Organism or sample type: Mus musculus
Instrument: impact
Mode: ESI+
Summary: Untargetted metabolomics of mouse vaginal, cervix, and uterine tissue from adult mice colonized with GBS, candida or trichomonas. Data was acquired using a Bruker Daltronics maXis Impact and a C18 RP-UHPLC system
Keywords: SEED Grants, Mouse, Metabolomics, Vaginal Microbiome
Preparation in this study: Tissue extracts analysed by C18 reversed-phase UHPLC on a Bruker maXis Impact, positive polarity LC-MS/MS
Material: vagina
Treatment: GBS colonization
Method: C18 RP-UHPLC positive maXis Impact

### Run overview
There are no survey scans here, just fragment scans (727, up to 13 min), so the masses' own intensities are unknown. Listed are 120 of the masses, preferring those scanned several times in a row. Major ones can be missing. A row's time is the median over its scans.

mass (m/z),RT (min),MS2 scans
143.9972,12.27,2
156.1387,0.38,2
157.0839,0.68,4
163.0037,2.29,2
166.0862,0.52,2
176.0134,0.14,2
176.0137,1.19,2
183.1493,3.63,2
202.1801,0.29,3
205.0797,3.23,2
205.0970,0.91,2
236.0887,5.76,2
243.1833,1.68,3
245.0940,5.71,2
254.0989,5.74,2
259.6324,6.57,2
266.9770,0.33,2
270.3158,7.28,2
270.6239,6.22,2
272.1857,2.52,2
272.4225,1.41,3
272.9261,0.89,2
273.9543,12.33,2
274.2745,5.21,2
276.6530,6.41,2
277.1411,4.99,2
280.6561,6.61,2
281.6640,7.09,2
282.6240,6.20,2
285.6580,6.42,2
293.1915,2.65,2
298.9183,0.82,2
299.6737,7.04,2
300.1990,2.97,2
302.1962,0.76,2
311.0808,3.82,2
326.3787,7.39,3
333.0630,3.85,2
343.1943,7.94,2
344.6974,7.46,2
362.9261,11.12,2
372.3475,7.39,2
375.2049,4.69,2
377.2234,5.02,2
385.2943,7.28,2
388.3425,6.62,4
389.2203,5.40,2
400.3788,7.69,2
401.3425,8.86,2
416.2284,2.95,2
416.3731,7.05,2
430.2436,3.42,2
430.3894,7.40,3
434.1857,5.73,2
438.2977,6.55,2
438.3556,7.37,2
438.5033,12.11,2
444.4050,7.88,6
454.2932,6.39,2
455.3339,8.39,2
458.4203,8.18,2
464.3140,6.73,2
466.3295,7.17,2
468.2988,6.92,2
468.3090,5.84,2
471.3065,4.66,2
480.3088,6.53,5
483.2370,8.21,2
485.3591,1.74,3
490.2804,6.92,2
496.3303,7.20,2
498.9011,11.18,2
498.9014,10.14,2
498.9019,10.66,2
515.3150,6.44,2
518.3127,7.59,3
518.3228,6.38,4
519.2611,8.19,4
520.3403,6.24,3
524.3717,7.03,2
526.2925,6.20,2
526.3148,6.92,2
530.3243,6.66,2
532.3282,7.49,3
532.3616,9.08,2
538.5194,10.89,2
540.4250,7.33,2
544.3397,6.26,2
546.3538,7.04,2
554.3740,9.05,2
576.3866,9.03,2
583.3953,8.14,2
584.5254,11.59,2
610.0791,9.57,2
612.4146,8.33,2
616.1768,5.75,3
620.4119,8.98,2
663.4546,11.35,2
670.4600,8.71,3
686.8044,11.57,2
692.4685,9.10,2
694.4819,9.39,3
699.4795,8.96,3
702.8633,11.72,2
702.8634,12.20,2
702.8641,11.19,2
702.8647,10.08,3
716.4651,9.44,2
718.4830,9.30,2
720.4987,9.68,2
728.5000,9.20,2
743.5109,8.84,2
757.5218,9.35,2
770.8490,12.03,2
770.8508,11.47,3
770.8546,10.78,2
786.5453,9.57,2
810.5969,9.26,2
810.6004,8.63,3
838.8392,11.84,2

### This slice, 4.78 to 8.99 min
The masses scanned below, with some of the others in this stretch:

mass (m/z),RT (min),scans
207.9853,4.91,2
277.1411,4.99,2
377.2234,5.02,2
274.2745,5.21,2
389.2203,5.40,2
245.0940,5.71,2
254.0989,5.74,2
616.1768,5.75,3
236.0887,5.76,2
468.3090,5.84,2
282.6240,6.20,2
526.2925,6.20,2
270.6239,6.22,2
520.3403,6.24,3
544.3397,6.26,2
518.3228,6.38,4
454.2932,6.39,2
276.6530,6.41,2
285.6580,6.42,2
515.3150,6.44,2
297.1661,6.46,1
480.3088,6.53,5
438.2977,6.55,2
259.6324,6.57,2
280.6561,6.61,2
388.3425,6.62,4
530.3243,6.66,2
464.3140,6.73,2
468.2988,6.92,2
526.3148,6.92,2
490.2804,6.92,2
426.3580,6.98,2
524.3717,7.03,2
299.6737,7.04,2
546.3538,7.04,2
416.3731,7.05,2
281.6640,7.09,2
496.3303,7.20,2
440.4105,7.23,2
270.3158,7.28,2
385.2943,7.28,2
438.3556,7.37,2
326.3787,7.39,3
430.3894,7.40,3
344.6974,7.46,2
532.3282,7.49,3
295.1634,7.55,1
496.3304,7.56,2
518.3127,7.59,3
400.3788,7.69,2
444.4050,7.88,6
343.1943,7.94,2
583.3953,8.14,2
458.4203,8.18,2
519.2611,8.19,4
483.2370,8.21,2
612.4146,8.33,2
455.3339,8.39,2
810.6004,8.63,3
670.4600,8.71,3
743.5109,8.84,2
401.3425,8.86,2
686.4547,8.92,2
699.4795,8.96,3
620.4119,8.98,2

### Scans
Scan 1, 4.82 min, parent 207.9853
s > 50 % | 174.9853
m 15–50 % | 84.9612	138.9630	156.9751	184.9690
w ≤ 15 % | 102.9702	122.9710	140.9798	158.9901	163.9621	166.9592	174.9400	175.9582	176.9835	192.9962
Reads as inorganic or metal-containing ion.

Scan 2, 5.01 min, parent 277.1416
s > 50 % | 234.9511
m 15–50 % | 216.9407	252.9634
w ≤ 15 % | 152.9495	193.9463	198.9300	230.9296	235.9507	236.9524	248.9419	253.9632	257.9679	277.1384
Reads as inorganic or metal-containing ion.

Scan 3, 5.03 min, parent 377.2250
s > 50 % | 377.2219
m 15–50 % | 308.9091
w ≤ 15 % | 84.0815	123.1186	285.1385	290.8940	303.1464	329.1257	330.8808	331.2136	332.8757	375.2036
Best ion formula, uncertain: C24H29N2O2+. This scan alone may not settle the call.

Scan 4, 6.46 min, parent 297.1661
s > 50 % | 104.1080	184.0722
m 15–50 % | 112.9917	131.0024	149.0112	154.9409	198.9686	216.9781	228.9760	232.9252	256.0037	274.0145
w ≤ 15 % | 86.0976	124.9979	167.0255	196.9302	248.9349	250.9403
No confident formula. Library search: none.

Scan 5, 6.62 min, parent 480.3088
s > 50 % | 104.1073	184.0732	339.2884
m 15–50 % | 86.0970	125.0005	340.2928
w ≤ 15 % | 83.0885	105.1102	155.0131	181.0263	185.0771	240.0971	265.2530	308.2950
Ion formula C23H47NO7P+; adduct and structure open.
Peak formulas, by exact mass: 86.0970 C5H12N+; 104.1073 C5H14NO+; 125.0005 C2H6O4P+; 181.0263 C5H10O5P+; 184.0732 C5H15NO4P+; 308.2950 C20H38NO+

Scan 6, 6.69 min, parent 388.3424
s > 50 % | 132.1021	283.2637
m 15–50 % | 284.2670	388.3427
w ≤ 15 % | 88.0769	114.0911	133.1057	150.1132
Ion formula C22H46NO4+; adduct and structure open. Class: Fatty Acyls.
Peak formulas, by exact mass: 88.0769 C4H10NO+; 114.0911 C6H12NO+; 132.1021 C6H14NO2+; 150.1132 C6H16NO3+; 283.2637 C18H35O2+; 388.3427 C22H46NO4+ precursor

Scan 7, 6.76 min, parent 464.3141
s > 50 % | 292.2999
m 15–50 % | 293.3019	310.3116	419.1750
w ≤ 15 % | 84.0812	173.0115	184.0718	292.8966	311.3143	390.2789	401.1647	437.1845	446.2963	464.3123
C23H47NO6P+; most likely C23H46NO6P as [M+H]+. No structure assigned. Class: Glycerophospholipids.
Possible structures for C23H46NO6P [M+H]+ (probability): CCCCCC=CCC=CCCCCCCCCNCCOP(=O)(O)OCC(O)CO (in silico) 14%; other 86%
Peak formulas, by exact mass: 84.0812 C5H10N+; 292.2999 C20H38N+; 310.3116 C20H40NO+; 390.2789 C20H41NO4P+ loss of C3H6O2; 464.3123 C23H47NO6P+ precursor

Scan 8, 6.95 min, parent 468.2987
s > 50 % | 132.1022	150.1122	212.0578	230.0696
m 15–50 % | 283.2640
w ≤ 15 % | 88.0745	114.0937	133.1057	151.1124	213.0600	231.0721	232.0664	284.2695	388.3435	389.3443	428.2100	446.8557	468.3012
C22H46NO7S+; most likely C22H45NO7S as [M+H]+. No structure assigned.
Possible structures for C22H45NO7S [M+H]+ (probability): CCCCCCCCCCCCCCCC(=O)OCCN(CCO)CCOS(=O)(=O)O (in silico) 22%; other 78%
Peak formulas, by exact mass: 132.1022 C6H14NO2+; 150.1122 C6H16NO3+; 151.1124 C10H15O+; 230.0696 C6H16NO6S+; 283.2640 C18H35O2+; 388.3435 C22H46NO4+ loss of SO3; 468.3012 C22H46NO7S+ precursor

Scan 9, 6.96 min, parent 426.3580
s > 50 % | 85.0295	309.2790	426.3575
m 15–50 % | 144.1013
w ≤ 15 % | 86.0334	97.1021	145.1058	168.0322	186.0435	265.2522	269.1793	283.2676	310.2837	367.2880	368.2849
CAR 18:1, C25H47NO4, [M+H]+; acylcarnitine by its class-specific fragments.
Peak formulas, by exact mass: 85.0295 C4H5O2+; 265.2522 C18H33O+; 309.2790 C20H37O2+; 426.3575 C25H48NO4+ precursor

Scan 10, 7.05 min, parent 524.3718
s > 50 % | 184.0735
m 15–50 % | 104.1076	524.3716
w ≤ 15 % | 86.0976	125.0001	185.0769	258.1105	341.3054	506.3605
Fragments are those of a lysophosphatidylcholine. Mass fits LPC 18:0, C26H54NO7P, as [M+H]+.
Peak formulas, by exact mass: 86.0976 C5H12N+; 104.1076 C5H14NO+; 125.0001 C2H6O4P+; 184.0735 C5H15NO4P+; 341.3054 C21H41O3+; 506.3605 C26H53NO6P+ loss of H2O; 524.3716 C26H55NO7P+ precursor

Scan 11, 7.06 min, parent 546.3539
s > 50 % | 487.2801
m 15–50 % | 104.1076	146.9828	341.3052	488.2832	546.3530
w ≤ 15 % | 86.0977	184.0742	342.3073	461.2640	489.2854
Comes out with scan 10, and together they fit one molecule, C26H54NO7P, as [M+H]+ there and [M+Na]+ here. LPC 18:0, C26H54NO7P, [M+Na]+ (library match). (lysophosphatidylcholine).
Peak formulas, by exact mass: 86.0977 C5H12N+; 104.1076 C5H14NO+; 146.9828 C2H5NaO4P+; 341.3052 C21H41O3+; 487.2801 C23H45NaO7P+ loss of C3H9N

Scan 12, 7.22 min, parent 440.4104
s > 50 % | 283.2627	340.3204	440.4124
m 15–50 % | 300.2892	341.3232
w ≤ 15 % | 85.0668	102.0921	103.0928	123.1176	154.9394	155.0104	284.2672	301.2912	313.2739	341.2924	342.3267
C27H54NO3+; most likely C27H53NO3 as [M+H]+. No structure assigned.
Possible structures for C27H53NO3 [M+H]+ (probability): CCCCCCCCCCCCCCCC(=O)OCCN1C(C)(C)CC(O)CC1(C)C (in silico) 20%; other 80%
Peak formulas, by exact mass: 102.0921 C5H12NO+; 123.1176 C9H15+; 283.2627 C18H35O2+; 300.2892 C18H38NO2+; 340.3204 C21H42NO2+; 440.4124 C27H54NO3+ precursor

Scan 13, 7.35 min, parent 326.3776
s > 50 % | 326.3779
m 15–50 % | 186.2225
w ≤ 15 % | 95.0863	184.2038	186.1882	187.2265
Ion formula C22H48N+; adduct and structure open. Class: Organonitrogen compounds.
Peak formulas, by exact mass: 186.2225 C12H28N+; 326.3779 C22H48N+ precursor

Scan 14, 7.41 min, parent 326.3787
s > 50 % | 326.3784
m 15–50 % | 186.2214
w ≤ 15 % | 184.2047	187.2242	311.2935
Ion formula C22H48N+; adduct and structure open.
Peak formulas, by exact mass: 186.2214 C12H28N+; 326.3784 C22H48N+ precursor

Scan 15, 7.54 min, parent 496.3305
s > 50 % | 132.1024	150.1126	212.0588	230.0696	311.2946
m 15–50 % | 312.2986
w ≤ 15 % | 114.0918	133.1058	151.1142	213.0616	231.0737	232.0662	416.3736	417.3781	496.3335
C24H50NO7S+; most likely C24H49NO7S as [M+H]+. No structure assigned.
Possible structures for C24H49NO7S [M+H]+ (probability): CCCCCCCCCCCCCCCCCC(=O)OCCN(CCO)CCOS(=O)(=O)O (in silico) 21%; other 79%
Peak formulas, by exact mass: 114.0918 C6H12NO+; 132.1024 C6H14NO2+; 150.1126 C6H16NO3+; 212.0588 C6H14NO5S+; 230.0696 C6H16NO6S+; 311.2946 C20H39O2+; 416.3736 C24H50NO4+ loss of SO3; 496.3335 C24H50NO7S+ precursor

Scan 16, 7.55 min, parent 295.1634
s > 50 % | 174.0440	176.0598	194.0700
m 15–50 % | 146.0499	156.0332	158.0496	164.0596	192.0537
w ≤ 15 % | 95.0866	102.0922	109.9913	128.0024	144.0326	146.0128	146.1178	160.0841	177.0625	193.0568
No confident formula. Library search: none.

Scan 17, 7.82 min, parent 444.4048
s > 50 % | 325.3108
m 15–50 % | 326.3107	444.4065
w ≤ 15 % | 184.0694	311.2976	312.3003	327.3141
Best ion formula, uncertain: C26H54NO4+.
Peak formulas, by exact mass: 325.3108 C21H41O2+; 444.4065 C26H54NO4+ precursor

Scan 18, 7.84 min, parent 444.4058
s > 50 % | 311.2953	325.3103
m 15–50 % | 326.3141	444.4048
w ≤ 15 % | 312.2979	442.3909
Best ion formula, uncertain: C26H54NO4+.
Peak formulas, by exact mass: 311.2953 C20H39O2+; 325.3103 C21H41O2+; 444.4048 C26H54NO4+ precursor

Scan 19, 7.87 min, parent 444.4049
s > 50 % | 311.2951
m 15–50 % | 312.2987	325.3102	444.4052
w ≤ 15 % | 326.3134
Best ion formula, uncertain: C26H54NO4+.
Possible structures for C26H54NO4 [M]+ (probability): CCCCCCCCCCCCCCCCCC(=O)OCC[N+](C)(C)CCOCCO (in silico) 11%; other 89%
Peak formulas, by exact mass: 311.2951 C20H39O2+; 325.3102 C21H41O2+; 444.4052 C26H54NO4+ precursor

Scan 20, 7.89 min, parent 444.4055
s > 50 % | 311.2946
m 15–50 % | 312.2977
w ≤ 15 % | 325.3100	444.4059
Best ion formula, uncertain: C26H54NO4+.
Possible structures for C26H54NO4 [M]+ (probability): CCCCCCCCCCCCCCCCCC(=O)OCC[N+](C)(C)CCOCCO (in silico) 11%; other 89%
Peak formulas, by exact mass: 311.2946 C20H39O2+; 325.3100 C21H41O2+; 444.4059 C26H54NO4+ precursor

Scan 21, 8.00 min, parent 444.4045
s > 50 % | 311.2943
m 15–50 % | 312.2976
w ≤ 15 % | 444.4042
Best ion formula, uncertain: C26H54NO4+.
Possible structures for C26H54NO4 [M]+ (probability): CCCCCCCCCCCCCCCCCC(=O)OCC[N+](C)(C)CCOCCO (in silico) 11%; other 89%
Peak formulas, by exact mass: 311.2943 C20H39O2+; 444.4042 C26H54NO4+ precursor

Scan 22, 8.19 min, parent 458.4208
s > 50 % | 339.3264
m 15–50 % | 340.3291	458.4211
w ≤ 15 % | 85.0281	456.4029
Candidate ion formulas, none certain: C27H56NO4+, score 0.62. Assuming C27H56NO4+: peaks explained: 339.3264 C22H43O2+, 85.0281 C4H5O2+. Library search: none.

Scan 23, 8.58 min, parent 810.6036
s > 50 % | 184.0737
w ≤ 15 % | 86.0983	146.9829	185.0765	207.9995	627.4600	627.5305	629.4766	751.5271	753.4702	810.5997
Ion formula C44H86NNaO8P+; adduct and structure open. Class: Glycerophospholipids.
Peak formulas, by exact mass: 146.9829 C2H5NaO4P+; 207.9995 C3H8NNaO6P+; 751.5271 C41H77NaO8P+ loss of C3H9N; 810.5997 C44H86NNaO8P+ precursor

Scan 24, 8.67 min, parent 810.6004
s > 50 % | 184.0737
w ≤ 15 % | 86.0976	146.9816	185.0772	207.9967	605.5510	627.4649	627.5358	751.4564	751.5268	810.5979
Ion formula C44H86NNaO8P+; adduct and structure open. Class: Glycerophospholipids.
Peak formulas, by exact mass: 146.9816 C2H5NaO4P+; 751.5268 C41H77NaO8P+ loss of C3H9N; 810.5979 C44H86NNaO8P+ precursor

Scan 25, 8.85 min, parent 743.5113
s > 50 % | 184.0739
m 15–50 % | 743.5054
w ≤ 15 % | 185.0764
Tentatively the lipid SM 38:9;O2 (C43H71N2O6P, [M+H]+).
Peak formulas, by exact mass: 184.0739 C5H15NO4P+

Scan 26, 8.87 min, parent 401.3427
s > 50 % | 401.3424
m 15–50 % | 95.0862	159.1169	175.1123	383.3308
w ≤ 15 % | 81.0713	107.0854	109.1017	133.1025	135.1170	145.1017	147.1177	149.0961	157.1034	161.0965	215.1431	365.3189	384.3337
C27H45O2+; most likely C27H44O2 as [M+H]+. No structure assigned.
Peak formulas, by exact mass: 95.0862 C7H11+; 107.0854 C8H11+; 109.1017 C8H13+; 133.1025 C10H13+; 135.1170 C10H15+; 145.1017 C11H13+; 147.1177 C11H15+; 149.0961 C10H13O+; 159.1169 C12H15+; 161.0965 C11H13O+; 175.1123 C12H15O+; 215.1431 C15H19O+; 383.3308 C27H43O+ loss of H2O; 401.3424 C27H45O2+ precursor

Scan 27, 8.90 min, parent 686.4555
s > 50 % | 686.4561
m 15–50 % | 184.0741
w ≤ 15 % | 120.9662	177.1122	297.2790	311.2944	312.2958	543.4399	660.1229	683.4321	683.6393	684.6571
Candidate ion formulas, none certain: C40H65NO6P+, score 0.37. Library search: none.

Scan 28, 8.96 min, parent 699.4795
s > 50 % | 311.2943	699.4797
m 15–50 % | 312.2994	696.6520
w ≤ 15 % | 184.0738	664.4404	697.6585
Best ion formula, uncertain: C38H69NO8P+. The selected precursor is its M+1 isotope peak.

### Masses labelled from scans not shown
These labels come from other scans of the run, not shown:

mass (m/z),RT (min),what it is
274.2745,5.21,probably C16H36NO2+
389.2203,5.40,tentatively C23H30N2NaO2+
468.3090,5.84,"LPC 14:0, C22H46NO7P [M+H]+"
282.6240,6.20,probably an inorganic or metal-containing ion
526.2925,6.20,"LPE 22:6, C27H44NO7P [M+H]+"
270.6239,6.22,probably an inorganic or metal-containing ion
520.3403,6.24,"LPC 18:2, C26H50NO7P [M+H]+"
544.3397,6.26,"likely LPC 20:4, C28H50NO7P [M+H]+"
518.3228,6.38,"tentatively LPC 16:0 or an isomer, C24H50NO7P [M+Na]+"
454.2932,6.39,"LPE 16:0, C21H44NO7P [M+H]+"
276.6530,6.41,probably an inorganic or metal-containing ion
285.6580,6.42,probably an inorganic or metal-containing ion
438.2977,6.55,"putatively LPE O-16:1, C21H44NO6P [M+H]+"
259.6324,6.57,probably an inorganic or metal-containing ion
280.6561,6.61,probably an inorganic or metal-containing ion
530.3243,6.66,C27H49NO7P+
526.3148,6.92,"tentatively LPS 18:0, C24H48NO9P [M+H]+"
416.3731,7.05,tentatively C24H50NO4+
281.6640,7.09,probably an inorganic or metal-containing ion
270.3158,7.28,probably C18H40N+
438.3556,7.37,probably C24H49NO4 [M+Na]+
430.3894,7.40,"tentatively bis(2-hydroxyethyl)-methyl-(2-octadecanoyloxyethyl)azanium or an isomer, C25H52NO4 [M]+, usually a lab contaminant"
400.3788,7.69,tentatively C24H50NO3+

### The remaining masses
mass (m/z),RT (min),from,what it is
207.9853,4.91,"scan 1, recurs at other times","probably an inorganic or metal-containing ion (perhaps background, or a peak's tail)"
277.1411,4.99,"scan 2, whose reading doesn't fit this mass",not assigned
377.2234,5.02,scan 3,tentatively C24H29N2O2+
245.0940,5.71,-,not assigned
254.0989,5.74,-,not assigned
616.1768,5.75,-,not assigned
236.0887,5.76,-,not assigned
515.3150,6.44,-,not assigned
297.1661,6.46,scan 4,not assigned
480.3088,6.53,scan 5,C23H47NO7P+
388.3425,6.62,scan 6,C22H46NO4+
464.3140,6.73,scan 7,probably C23H46NO6P [M+H]+
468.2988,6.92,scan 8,probably C22H45NO7S [M+H]+
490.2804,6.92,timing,probably [M+Na]+ of the molecule that gives 468.2988 (C22H45NO7S)
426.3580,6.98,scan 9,"CAR 18:1, C25H47NO4 [M+H]+"
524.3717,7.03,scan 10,"LPC 18:0, C26H54NO7P [M+H]+"
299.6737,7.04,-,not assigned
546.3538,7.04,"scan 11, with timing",probably [M+Na]+ of the molecule that gives 524.3717 (LPC 18:0)
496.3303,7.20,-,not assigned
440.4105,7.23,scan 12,probably C27H53NO3 [M+H]+
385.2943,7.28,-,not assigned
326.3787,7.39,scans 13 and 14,C22H48N+
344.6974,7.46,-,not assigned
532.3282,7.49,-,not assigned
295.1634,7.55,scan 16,not assigned
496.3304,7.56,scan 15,probably C24H49NO7S [M+H]+
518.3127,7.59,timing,probably [M+Na]+ of the molecule that gives 496.3304 (C24H49NO7S)
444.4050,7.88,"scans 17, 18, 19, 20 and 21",tentatively C26H54NO4+
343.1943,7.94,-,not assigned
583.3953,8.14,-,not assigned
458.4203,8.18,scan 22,not assigned
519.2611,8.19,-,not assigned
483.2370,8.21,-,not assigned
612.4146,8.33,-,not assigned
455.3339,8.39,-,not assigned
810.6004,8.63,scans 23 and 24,C44H86NNaO8P+
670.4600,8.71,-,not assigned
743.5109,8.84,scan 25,"tentatively SM 38:9;O2, C43H71N2O6P [M+H]+"
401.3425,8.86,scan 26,probably C27H44O2 [M+H]+
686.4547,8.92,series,"likely a PEG-type polymer or detergent, one of a series 44.026 Da apart in neutral mass"
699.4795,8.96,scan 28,perhaps an isotope peak of C38H69NO8P+
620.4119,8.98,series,"likely a PEG-type polymer or detergent, one of a series 44.026 Da apart in neutral mass"

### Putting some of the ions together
- At 6.92 min, 2 masses probably come from one molecule, C22H45NO7S: 468.2988 [M+H]+ and 490.2804 [M+Na]+.
- At 7.03 min, 2 masses probably come from one molecule, LPC 18:0 (C26H54NO7P): 524.3717 [M+H]+ and 546.3538 [M+Na]+.
- At 7.56 min, 2 masses probably come from one molecule, C24H49NO7S: 496.3304 [M+H]+ and 518.3127 [M+Na]+.